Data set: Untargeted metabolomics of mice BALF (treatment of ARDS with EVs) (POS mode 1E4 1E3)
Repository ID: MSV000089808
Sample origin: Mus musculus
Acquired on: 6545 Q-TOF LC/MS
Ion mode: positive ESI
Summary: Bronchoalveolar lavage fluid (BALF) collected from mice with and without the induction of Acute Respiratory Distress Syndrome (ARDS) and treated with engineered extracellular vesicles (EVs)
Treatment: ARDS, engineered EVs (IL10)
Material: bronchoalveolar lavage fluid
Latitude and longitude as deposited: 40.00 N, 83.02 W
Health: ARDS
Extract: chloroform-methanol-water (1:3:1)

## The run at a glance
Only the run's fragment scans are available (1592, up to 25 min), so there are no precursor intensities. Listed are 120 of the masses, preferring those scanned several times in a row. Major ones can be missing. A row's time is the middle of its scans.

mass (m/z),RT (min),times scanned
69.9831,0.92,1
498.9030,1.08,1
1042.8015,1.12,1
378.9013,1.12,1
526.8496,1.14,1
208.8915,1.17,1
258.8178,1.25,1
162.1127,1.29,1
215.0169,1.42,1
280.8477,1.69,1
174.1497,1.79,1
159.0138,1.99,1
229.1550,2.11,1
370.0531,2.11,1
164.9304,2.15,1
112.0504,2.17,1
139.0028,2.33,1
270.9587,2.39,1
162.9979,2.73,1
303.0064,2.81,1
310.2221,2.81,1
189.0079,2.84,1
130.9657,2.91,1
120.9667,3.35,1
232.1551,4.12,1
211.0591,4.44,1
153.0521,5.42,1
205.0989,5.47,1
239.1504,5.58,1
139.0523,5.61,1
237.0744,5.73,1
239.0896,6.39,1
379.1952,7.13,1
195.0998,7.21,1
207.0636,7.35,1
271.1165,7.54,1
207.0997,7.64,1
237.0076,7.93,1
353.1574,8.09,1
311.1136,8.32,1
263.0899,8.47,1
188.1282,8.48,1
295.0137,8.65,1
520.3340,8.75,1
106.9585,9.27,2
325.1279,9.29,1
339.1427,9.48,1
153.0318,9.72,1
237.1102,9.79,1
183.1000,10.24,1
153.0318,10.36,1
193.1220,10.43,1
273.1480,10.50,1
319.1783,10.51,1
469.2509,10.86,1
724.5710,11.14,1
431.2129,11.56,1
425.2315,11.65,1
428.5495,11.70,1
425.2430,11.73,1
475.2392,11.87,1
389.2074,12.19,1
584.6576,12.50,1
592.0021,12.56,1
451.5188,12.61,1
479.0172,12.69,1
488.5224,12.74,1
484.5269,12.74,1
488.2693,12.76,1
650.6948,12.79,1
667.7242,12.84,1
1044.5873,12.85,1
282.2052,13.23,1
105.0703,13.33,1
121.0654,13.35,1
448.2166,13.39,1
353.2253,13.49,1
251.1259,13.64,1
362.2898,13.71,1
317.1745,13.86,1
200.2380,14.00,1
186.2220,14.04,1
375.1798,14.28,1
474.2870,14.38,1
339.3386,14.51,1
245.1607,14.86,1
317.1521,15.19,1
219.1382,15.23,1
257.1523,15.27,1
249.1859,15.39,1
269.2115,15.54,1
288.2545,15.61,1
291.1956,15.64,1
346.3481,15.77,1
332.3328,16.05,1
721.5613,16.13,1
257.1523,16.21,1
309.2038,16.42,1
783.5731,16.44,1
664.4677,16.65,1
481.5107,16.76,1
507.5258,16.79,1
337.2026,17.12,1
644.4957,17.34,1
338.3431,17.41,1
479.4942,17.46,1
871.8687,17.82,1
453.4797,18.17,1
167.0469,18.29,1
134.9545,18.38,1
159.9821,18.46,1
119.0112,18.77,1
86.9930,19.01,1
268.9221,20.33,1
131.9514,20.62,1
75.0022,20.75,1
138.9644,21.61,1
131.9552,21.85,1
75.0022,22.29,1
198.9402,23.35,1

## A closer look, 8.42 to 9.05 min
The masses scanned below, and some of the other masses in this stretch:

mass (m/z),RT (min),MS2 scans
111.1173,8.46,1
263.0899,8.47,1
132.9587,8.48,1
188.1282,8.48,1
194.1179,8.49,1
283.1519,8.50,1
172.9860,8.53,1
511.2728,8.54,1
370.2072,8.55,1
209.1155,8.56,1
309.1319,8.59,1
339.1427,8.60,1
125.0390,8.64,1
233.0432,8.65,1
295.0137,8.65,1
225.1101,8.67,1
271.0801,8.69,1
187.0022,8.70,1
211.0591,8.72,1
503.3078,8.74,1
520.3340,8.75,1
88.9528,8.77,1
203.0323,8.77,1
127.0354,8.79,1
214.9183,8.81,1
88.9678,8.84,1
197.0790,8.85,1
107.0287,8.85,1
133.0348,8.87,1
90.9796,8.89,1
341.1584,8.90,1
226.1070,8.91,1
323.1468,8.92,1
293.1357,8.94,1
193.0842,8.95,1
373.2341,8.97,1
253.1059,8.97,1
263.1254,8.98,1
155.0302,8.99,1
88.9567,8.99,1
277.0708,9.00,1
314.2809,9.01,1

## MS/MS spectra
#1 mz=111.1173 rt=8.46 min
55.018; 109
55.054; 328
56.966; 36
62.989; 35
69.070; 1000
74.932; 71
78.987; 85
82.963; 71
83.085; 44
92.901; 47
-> Ion C8H15+, likely [M+H-H2O]+ of C8H16O; structure open. A better scan would help confirm this.
Fragment ions:
- 83.085 = C6H11+ (loss of C2H4)
- 69.070 = C5H9+ (loss of C3H6)
- 55.054 = C4H7+ (loss of C4H8)

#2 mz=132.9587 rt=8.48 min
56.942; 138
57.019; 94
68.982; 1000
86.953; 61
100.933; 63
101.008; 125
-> Likely inorganic or metal-containing ion.

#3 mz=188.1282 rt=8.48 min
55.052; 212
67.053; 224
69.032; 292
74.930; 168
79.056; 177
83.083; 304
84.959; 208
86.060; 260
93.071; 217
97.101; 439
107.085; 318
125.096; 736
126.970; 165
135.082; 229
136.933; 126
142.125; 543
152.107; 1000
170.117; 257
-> Ion C9H18NO3+, likely [M+H]+ of C9H17NO3; structure open. A better scan would help confirm this.
Fragment ions:
- 170.117 = C9H16NO2+ (loss of H2O)
- 152.107 = C9H14NO+ (loss of 2 H2O)
- 135.082 = C9H11O+ (loss of 2 H2O + NH3)
- 125.096 = C8H13O+ (loss of CH5NO2)
- 97.101 = C7H13+ (loss of C2H5NO3)
- 93.071 = C7H9+
- 86.060 = C4H8NO+
Chance of each structure for C9H17NO3 [M+H]+:
- 9-amino-9-oxononanoic acid, NC(=O)CCCCCCCC(=O)O: 47%
- 8-amino-7-oxononanoic acid, CC(N)C(=O)CCCCCC(=O)O: 6%
- 8-amino-2-methyl-8-oxooctanoic acid, CC(CCCCCC(N)=O)C(=O)O: 4%
- none of these: 43%

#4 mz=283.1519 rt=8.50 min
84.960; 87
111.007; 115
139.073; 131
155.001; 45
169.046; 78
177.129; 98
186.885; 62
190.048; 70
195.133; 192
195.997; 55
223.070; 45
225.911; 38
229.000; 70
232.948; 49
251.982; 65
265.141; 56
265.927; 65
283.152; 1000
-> Losses from the precursor: H2O to 265.141. Formula: undetermined. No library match.

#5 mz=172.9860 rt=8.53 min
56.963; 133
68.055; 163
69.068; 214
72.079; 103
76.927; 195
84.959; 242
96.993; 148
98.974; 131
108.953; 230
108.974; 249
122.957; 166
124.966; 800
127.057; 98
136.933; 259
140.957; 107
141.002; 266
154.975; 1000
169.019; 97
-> Tentative composition C3H10O2PS2+. Much of the strong signal is not assigned to this ion.

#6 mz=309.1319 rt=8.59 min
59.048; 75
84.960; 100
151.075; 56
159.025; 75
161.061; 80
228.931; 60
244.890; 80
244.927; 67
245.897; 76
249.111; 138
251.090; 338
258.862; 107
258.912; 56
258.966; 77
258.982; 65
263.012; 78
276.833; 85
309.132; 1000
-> Tentative composition C14H22NaO6+.

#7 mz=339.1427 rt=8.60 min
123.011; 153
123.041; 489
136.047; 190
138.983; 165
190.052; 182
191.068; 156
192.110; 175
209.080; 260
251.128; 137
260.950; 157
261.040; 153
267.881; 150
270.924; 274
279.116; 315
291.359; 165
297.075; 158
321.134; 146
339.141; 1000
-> Tentative composition C15H24NaO7+.

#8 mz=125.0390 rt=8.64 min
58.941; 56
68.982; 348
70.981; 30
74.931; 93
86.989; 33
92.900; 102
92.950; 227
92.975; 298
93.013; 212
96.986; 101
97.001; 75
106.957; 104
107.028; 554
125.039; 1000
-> Reads as aluminium adduct ion (AlC2H10O4+).

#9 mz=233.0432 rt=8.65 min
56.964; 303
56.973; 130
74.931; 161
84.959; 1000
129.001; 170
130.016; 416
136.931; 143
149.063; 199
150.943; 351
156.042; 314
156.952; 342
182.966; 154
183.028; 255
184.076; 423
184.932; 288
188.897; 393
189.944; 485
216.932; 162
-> Likely inorganic or metal-containing ion.

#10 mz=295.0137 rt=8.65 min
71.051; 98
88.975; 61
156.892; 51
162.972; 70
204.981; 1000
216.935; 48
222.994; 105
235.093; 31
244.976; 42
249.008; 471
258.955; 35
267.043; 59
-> Likely inorganic or metal-containing ion.

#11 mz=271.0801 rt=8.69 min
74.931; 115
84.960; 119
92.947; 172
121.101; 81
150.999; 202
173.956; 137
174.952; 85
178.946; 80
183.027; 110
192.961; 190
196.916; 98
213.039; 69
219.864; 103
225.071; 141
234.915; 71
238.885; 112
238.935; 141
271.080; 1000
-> Formula: undetermined. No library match.

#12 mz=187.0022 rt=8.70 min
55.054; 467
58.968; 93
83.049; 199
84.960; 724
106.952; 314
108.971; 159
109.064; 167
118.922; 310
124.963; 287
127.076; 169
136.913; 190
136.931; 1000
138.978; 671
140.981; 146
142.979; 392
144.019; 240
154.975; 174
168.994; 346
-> Likely inorganic or metal-containing ion.

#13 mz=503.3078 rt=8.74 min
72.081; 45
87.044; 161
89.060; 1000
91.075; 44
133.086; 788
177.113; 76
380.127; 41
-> [M+H]+ of C22H46O12; best candidate, uncertain: undecaethylene glycol, OCCOCCOCCOCCOCCOCCOCCOCCOCCOCCOCCO.
Fragment ions:
- 177.113 = C8H17O4+
- 133.086 = C6H13O3+
- 91.075 = C4H11O2+
- 89.060 = C4H9O2+
- 87.044 = C4H7O2+
Chance of each structure for C22H46O12 [M+H]+:
- undecaethylene glycol, OCCOCCOCCOCCOCCOCCOCCOCCOCCOCCOCCO: 58%
- none of these: 42%

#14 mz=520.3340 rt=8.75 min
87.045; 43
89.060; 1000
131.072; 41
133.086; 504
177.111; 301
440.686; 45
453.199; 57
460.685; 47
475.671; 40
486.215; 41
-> Comes out with scan 13, and the two masses fit one molecule, C22H46O12, as [M+H]+ there and [M+NH4]+ here. [M+NH4]+ of C22H46O12; best candidate, uncertain: undecaethylene glycol, OCCOCCOCCOCCOCCOCCOCCOCCOCCOCCOCCO. Another ion of the same compound would help confirm this.
Fragment ions:
- 133.086 = C6H13O3+
- 89.060 = C4H9O2+
- 87.045 = C4H7O2+

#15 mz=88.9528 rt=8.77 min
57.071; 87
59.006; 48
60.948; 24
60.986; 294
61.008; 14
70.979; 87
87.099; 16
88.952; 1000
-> Likely inorganic or metal-containing ion.

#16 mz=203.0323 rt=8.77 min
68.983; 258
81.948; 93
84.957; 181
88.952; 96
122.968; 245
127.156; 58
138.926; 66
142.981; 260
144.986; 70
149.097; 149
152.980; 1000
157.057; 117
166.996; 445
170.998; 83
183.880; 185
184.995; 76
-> Likely inorganic or metal-containing ion.

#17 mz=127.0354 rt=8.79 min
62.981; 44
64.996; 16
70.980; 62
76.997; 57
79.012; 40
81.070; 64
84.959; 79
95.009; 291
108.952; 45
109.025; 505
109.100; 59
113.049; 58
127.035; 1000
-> Reads as magnesium adduct ion (MgC3H7N2O2+). A better scan would help confirm this.

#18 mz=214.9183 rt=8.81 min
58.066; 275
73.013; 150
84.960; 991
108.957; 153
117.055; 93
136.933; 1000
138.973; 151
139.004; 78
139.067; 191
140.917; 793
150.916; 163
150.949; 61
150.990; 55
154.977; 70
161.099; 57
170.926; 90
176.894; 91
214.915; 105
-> Likely inorganic or metal-containing ion.

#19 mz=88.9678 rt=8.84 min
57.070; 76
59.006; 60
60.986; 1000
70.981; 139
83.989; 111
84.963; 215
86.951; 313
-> Likely inorganic or metal-containing ion.

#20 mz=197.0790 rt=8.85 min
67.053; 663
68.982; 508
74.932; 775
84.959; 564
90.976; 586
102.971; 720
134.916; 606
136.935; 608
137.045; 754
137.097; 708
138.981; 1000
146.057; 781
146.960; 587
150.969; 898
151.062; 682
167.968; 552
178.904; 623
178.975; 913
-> Formula: undetermined. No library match.

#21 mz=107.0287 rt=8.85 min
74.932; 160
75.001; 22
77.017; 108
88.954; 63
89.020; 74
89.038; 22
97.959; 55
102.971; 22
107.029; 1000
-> Losses from the precursor: CH2O to 77.017, CH4O to 75.001. Formula: undetermined. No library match.

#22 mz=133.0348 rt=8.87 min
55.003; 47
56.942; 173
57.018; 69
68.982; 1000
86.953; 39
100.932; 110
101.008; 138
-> Reads as magnesium adduct ion (MgC3H9O4+).

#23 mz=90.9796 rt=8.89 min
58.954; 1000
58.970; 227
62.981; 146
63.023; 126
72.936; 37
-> Likely inorganic or metal-containing ion.

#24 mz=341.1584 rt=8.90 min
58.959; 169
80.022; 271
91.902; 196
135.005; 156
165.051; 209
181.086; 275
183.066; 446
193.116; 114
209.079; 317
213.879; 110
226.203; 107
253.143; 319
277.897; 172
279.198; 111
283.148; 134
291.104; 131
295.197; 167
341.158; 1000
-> Tentative composition C15H26NaO7+.

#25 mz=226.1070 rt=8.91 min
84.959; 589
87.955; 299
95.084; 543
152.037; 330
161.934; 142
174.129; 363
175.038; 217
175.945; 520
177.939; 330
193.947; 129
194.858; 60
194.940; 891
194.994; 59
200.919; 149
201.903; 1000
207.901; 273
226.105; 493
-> Tentative composition C9H17NNaO4+. Another ion of the same compound would help confirm this. Much of the strong signal is not assigned to this ion.

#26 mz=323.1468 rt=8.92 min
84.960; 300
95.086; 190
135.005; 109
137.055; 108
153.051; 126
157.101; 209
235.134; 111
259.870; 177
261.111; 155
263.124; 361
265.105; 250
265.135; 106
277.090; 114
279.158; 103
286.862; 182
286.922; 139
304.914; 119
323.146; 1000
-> Losses from the precursor: C2H4O2 to 263.124. Formula: undetermined. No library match.

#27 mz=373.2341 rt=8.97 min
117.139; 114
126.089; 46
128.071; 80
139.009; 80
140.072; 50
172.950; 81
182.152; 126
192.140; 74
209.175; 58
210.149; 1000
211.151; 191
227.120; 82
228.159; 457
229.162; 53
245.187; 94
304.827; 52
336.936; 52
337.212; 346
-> Losses from the precursor: 2 H2O to 337.212. Candidate ion formulas, none certain: C18H33N2O6+, score 0.16. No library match.

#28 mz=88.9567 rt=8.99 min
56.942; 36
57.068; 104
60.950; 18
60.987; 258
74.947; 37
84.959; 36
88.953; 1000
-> Likely inorganic or metal-containing ion.

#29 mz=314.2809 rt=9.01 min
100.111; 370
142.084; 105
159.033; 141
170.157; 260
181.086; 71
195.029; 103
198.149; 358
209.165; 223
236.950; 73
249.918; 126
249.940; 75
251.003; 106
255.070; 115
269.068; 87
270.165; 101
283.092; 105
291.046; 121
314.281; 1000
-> Composition C17H36N3O2+; not identified further. A better scan would help confirm this.

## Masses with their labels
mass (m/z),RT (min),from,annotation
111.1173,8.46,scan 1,probably C8H16O [M+H-H2O]+
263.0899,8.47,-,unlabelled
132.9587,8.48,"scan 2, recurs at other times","probably an inorganic or metal-containing ion (perhaps background, or a peak's tail)"
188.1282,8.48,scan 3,probably C9H17NO3 [M+H]+
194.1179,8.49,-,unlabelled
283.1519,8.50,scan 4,unlabelled
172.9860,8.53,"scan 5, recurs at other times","tentatively C3H10O2PS2+ (the spectrum may be mixed) (perhaps background, or a peak's tail)"
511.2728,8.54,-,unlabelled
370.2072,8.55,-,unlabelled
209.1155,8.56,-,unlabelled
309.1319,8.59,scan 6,tentatively C14H22NaO6+
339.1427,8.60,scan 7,tentatively C15H24NaO7+
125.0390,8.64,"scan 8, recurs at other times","probably an aluminium adduct ion (perhaps background, or a peak's tail)"
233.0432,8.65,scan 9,probably an inorganic or metal-containing ion
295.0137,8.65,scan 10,probably an inorganic or metal-containing ion
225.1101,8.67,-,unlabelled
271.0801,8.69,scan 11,unlabelled
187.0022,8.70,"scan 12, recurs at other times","probably an inorganic or metal-containing ion (perhaps background, or a peak's tail)"
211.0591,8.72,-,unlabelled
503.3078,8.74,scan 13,"tentatively undecaethylene glycol, C22H46O12 [M+H]+, usually a lab contaminant"
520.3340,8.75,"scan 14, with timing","probably [M+NH4]+ of the molecule that gives 503.3078 (tentatively undecaethylene glycol), usually a lab contaminant"
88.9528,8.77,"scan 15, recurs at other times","probably an inorganic or metal-containing ion (perhaps background, or a peak's tail)"
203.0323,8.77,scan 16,probably an inorganic or metal-containing ion
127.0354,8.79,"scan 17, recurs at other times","probably a magnesium adduct ion (perhaps background, or a peak's tail)"
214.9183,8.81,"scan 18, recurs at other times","probably an inorganic or metal-containing ion (perhaps background, or a peak's tail)"
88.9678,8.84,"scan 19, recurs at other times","probably an inorganic or metal-containing ion (perhaps background, or a peak's tail)"
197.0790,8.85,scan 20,unlabelled
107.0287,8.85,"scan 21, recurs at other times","unlabelled (perhaps background, or a peak's tail)"
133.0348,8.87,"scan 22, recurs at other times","probably a magnesium adduct ion (perhaps background, or a peak's tail)"
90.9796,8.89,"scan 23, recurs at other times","probably an inorganic or metal-containing ion (perhaps background, or a peak's tail)"
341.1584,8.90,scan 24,tentatively C15H26NaO7+
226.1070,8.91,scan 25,tentatively C9H17NNaO4+ (the spectrum may be mixed)
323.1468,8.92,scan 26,unlabelled
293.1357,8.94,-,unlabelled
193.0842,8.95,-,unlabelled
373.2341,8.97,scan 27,unlabelled
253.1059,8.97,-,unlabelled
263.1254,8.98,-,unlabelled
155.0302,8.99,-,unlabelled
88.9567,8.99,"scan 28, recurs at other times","probably an inorganic or metal-containing ion (perhaps background, or a peak's tail)"
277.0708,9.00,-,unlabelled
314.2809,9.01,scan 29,probably C17H36N3O2+

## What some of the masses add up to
- At 8.74 min, 2 masses probably come from one molecule, tentatively undecaethylene glycol (C22H46O12), usually a lab contaminant: 503.3078 [M+H]+ and 520.3340 [M+NH4]+.